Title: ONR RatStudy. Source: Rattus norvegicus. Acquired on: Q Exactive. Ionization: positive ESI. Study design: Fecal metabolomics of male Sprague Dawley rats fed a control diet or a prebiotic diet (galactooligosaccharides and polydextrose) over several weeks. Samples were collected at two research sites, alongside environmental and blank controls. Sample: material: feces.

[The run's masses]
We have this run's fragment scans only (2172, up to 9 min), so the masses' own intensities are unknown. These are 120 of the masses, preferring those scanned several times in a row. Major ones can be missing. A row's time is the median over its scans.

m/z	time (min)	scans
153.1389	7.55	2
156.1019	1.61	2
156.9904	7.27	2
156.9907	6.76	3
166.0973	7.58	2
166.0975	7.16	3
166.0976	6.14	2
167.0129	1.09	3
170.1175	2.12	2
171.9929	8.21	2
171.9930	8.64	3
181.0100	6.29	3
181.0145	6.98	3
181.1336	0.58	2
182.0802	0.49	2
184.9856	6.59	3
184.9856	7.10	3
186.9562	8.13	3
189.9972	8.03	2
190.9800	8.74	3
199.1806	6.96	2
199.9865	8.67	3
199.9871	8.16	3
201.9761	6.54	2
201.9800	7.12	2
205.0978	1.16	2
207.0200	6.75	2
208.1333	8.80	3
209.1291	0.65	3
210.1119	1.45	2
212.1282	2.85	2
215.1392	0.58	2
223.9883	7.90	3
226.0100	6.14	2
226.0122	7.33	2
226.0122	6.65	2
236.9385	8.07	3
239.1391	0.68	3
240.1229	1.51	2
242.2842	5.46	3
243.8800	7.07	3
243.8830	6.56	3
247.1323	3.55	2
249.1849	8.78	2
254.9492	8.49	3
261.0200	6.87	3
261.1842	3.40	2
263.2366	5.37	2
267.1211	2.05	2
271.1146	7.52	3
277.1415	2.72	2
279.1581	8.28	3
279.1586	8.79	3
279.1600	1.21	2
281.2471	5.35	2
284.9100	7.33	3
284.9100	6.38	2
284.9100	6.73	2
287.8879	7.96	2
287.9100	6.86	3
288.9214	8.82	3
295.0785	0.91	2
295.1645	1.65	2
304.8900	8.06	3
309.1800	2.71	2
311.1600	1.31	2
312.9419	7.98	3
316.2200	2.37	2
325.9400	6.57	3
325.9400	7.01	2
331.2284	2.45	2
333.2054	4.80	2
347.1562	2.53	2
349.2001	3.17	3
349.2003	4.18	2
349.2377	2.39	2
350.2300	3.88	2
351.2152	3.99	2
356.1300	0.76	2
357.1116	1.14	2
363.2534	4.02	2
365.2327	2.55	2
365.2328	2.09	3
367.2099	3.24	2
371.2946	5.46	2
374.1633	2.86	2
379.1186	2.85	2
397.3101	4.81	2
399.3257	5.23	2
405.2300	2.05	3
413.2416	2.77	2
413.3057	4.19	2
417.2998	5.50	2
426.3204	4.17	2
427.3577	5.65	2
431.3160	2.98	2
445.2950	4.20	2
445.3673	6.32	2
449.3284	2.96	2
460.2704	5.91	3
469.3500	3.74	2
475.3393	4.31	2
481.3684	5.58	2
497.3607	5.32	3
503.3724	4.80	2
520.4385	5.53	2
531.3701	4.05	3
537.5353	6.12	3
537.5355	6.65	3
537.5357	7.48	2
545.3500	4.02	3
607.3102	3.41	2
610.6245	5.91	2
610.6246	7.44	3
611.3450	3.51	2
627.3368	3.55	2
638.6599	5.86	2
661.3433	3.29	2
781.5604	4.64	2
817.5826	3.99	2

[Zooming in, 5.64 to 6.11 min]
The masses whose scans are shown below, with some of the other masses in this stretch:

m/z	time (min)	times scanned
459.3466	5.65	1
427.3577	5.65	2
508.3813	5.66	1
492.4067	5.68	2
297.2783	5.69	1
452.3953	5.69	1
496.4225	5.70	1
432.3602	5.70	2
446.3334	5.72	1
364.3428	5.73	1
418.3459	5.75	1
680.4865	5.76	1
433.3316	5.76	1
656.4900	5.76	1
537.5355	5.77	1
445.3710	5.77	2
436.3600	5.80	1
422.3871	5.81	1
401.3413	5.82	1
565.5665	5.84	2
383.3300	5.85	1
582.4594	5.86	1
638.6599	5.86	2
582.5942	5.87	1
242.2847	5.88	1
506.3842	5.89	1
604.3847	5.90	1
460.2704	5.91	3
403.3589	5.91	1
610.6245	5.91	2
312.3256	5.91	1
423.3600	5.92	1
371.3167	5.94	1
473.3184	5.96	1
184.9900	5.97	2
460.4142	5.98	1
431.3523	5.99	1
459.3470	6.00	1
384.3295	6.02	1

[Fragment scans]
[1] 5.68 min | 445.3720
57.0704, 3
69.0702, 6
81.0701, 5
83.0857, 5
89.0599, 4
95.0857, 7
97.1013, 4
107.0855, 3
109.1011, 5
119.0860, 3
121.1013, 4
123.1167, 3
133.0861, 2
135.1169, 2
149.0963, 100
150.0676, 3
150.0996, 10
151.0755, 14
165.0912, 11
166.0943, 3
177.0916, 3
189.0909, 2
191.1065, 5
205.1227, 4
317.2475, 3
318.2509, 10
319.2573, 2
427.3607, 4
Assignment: Low-mass fragments fit 109.1011 C8H13+, 95.0857 C7H11+, 69.0702 C5H9+. Tentative formulas, best first: C26H53O3S+ 0.16. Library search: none.

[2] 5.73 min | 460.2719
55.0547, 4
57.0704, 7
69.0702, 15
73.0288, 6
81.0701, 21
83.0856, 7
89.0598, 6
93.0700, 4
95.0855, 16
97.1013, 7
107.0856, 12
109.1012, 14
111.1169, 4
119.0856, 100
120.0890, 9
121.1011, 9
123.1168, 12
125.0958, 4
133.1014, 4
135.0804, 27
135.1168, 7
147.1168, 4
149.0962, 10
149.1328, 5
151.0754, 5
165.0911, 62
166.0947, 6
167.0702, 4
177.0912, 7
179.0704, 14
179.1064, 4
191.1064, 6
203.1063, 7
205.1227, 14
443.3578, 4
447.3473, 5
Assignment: Low-mass fragments fit 119.0856 C9H11+, 109.1012 C8H13+, 95.0855 C7H11+, 81.0701 C6H9+, 69.0702 C5H9+. No formula scored well. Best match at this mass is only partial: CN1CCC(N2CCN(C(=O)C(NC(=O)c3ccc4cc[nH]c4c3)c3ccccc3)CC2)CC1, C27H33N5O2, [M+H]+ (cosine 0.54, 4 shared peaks).

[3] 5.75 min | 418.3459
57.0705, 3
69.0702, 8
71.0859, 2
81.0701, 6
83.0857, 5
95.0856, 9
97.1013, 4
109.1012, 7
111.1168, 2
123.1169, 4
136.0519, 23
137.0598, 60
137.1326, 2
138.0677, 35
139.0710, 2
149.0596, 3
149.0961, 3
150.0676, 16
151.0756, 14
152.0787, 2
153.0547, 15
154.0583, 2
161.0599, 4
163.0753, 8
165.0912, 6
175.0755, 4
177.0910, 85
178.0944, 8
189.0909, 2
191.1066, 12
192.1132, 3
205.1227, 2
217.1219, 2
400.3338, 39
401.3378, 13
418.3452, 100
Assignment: Losses from the precursor: H2O to 400.3338. Low-mass fragments fit 109.1012 C8H13+, 95.0856 C7H11+, 83.0857 C6H11+, 81.0701 C6H9+, 69.0702 C5H9+. No formula scored well. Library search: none.

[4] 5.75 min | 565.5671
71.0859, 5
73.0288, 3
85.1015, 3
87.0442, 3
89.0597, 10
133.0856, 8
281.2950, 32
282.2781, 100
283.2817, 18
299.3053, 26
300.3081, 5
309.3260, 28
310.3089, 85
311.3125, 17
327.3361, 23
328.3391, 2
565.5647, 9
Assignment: [M+H]+ of C36H72N2O2; probably N-[2-(hexadecanoylamino)ethyl]octadecanamide, CCCCCCCCCCCCCCCCCC(=O)NCCNC(=O)CCCCCCCCCCCCCCC or a near isomer.

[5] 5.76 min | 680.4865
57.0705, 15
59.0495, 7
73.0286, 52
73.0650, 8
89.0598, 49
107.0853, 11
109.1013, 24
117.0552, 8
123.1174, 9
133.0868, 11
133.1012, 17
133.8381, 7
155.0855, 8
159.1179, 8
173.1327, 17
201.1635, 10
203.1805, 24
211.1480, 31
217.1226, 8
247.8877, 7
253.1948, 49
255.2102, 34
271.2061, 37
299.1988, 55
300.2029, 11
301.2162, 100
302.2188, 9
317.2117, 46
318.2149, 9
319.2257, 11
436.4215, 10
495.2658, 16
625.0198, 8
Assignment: Low-mass fragments fit 173.1327 C13H17+, 133.1012 C10H13+, 109.1013 C8H13+, 89.0598 C4H9O2+, 73.0286 C3H5O2+. No formula scored well. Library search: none.

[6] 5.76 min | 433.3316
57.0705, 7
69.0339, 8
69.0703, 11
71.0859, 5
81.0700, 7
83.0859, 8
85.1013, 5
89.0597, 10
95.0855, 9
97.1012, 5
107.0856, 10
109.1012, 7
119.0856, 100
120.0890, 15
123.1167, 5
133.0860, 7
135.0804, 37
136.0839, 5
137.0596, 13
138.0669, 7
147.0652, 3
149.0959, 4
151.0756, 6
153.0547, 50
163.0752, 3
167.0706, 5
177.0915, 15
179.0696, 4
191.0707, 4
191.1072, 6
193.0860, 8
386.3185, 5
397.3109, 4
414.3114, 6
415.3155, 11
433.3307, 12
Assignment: Ion formula probably C27H45O4+. This scan alone may not settle the call.

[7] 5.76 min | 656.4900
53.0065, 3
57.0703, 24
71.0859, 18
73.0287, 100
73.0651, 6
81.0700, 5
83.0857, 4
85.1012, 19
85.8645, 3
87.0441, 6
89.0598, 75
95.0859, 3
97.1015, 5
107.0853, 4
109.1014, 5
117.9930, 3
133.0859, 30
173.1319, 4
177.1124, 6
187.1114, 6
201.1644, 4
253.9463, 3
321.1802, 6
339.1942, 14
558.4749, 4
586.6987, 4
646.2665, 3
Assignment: Likely formula C33H66O11 ([M+NH4]+, ion C33H70NO11+).
Ranked candidates for C33H66O11 [M+NH4]+:
  CCCCCCCCCCCCCOCCOCCOCCOCCOCCOCCOCCOCCOCCC(=O)OC (0.05)
  CCCCCCCCCCCCCOCCOCCOCCOCCOCCOCCOCCOCCOCCOC(C)=O (0.05)
  CCCCCCCCCCOCCOCCOCCOCCOCCOCCOCCOCCOCCC(=O)OC(C)(C)C (0.03)
  not listed (0.87)

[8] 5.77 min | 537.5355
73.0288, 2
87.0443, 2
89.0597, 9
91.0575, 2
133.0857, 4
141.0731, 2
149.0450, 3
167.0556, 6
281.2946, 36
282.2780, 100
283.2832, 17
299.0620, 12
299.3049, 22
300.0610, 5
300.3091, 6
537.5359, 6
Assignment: [M+H]+ of C34H68N2O2; probably N-[2-(hexadecanoylamino)ethyl]hexadecanamide, CCCCCCCCCCCCCCCC(=O)NCCNC(=O)CCCCCCCCCCCCCCC or a near isomer.

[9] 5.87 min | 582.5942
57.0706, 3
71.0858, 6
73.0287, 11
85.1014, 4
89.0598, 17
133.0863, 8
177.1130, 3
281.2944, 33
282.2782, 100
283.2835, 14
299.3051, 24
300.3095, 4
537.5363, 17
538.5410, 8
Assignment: Losses from the precursor: C2H7N to 537.5363. Ion formula probably C36H76N3O2+.
Ranked candidates for C36H72N2O2 [M+NH4]+:
  N-[2-(hexadecanoylamino)ethyl]octadecanamide, CCCCCCCCCCCCCCCCCC(=O)NCCNC(=O)CCCCCCCCCCCCCCC (0.16)
  not listed (0.84)

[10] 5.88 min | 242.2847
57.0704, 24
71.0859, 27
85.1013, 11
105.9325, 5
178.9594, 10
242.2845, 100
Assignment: The ion is C16H36N+.

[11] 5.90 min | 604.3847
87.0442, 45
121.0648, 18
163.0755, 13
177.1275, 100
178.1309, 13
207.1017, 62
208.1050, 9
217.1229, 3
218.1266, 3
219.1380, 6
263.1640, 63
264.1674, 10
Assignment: Assigned ions: 263.1640 C16H23O3+, 207.1017 C12H15O3+, 177.1275 C12H17O+. [M+NH4]+ of C34H50O8, probably Cc1cc(CCC(=O)OCCOCCOCCOC(=O)CCc2cc(C)c(O)c(C(C)(C)C)c2)cc(C(C)(C)C)c1O. Likely class: Benzene and substituted derivatives.
Ranked candidates for C34H50O8 [M+NH4]+:
  Cc1cc(CCC(=O)OCCOCCOCCOC(=O)CCc2cc(C)c(O)c(C(C)(C)C)c2)cc(C(C)(C)C)c1O (0.85)
  not listed (0.15)

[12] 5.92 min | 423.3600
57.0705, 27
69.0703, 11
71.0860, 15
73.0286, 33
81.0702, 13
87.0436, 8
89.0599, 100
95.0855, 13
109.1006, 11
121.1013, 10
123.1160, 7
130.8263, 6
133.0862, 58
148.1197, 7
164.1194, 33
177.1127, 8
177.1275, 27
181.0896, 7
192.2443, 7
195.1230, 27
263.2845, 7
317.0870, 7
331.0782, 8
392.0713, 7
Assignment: Low-mass fragments fit 89.0599 C4H9O2+, 81.0702 C6H9+, 73.0286 C3H5O2+, 71.0860 C5H11+, 57.0705 C4H9+. No formula scored well. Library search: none.

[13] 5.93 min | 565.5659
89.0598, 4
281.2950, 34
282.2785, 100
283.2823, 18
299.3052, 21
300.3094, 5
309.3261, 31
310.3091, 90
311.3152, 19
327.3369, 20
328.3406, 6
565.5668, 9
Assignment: Fragment formulas: 327.3369 C20H43N2O+, 310.3091 C20H40NO+, 309.3261 C20H41N2+, 299.3052 C18H39N2O+, 282.2785 C18H36NO+, 281.2950 C18H37N2+. [M+H]+ of C36H72N2O2; probably N-[2-(hexadecanoylamino)ethyl]octadecanamide, CCCCCCCCCCCCCCCCCC(=O)NCCNC(=O)CCCCCCCCCCCCCCC or a near isomer. Likely class: Fatty Acyls.

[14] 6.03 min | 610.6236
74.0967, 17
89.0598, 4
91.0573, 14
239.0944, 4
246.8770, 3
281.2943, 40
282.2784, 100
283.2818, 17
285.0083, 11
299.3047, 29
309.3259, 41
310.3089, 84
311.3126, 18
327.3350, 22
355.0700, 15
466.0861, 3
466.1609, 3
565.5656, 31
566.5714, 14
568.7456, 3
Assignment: Losses from the precursor: C2H7N to 565.5656. Low-mass fragments fit 74.0967 C4H12N+. Tentative formulas, best first: C38H80N3O2+ 0.40. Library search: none.

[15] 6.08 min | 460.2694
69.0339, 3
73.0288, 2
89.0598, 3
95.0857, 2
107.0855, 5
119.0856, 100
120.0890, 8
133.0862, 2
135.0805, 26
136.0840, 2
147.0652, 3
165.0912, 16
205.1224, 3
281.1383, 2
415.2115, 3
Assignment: Ion formula probably C27H34N5O2+. This scan alone may not settle the call.

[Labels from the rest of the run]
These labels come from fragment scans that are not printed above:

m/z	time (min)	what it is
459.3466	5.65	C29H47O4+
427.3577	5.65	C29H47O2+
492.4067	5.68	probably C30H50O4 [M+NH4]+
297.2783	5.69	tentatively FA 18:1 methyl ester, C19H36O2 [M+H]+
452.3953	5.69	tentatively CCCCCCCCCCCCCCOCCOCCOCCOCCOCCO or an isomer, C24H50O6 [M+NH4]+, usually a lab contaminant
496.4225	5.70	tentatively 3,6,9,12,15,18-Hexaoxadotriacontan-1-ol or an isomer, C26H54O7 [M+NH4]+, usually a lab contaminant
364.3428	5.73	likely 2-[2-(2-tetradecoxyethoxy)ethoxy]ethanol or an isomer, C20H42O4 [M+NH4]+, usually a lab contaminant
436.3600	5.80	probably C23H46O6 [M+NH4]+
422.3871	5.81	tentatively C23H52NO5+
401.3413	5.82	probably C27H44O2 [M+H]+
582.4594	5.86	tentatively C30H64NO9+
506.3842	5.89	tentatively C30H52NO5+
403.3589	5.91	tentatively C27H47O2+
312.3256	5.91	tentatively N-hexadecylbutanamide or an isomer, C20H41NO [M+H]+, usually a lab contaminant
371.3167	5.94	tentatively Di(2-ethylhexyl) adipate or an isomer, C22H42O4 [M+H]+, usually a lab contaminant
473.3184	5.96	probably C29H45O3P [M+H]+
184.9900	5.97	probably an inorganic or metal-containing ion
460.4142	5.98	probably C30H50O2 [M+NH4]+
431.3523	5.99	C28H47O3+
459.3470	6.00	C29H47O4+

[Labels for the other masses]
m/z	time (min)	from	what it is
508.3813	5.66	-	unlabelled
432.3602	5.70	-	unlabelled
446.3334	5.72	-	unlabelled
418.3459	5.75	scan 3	unlabelled
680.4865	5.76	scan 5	unlabelled
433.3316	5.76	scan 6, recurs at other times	tentatively C27H45O4+ (perhaps background, or a peak's tail)
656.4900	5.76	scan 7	probably C33H66O11 [M+NH4]+
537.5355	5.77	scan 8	likely N-[2-(hexadecanoylamino)ethyl]hexadecanamide or an isomer, C34H68N2O2 [M+H]+, usually a lab contaminant
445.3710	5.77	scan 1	unlabelled
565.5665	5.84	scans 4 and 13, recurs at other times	likely N-[2-(hexadecanoylamino)ethyl]octadecanamide or an isomer, C36H72N2O2 [M+H]+, usually a lab contaminant (perhaps background, or a peak's tail)
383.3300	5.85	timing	probably [M+H-H2O]+ of the molecule that gives 401.3413 (C27H44O2)
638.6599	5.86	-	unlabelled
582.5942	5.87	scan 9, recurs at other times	tentatively C36H76N3O2+ (perhaps background, or a peak's tail)
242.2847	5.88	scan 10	C16H36N+
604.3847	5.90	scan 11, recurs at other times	likely Cc1cc(CCC(=O)OCCOCCOCCOC(=O)CCc2cc(C)c(O)c(C(C)(C)C)c2)cc(C(C)(C)C)c1O, C34H50O8 [M+NH4]+, usually a lab contaminant (perhaps background, or a peak's tail)
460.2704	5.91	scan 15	tentatively C27H34N5O2+
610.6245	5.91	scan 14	unlabelled
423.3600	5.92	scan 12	unlabelled
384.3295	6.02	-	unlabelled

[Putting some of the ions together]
- At 5.82 min, 2 masses probably come from one molecule, C27H44O2: 401.3413 [M+H]+ and 383.3300 [M+H-H2O]+.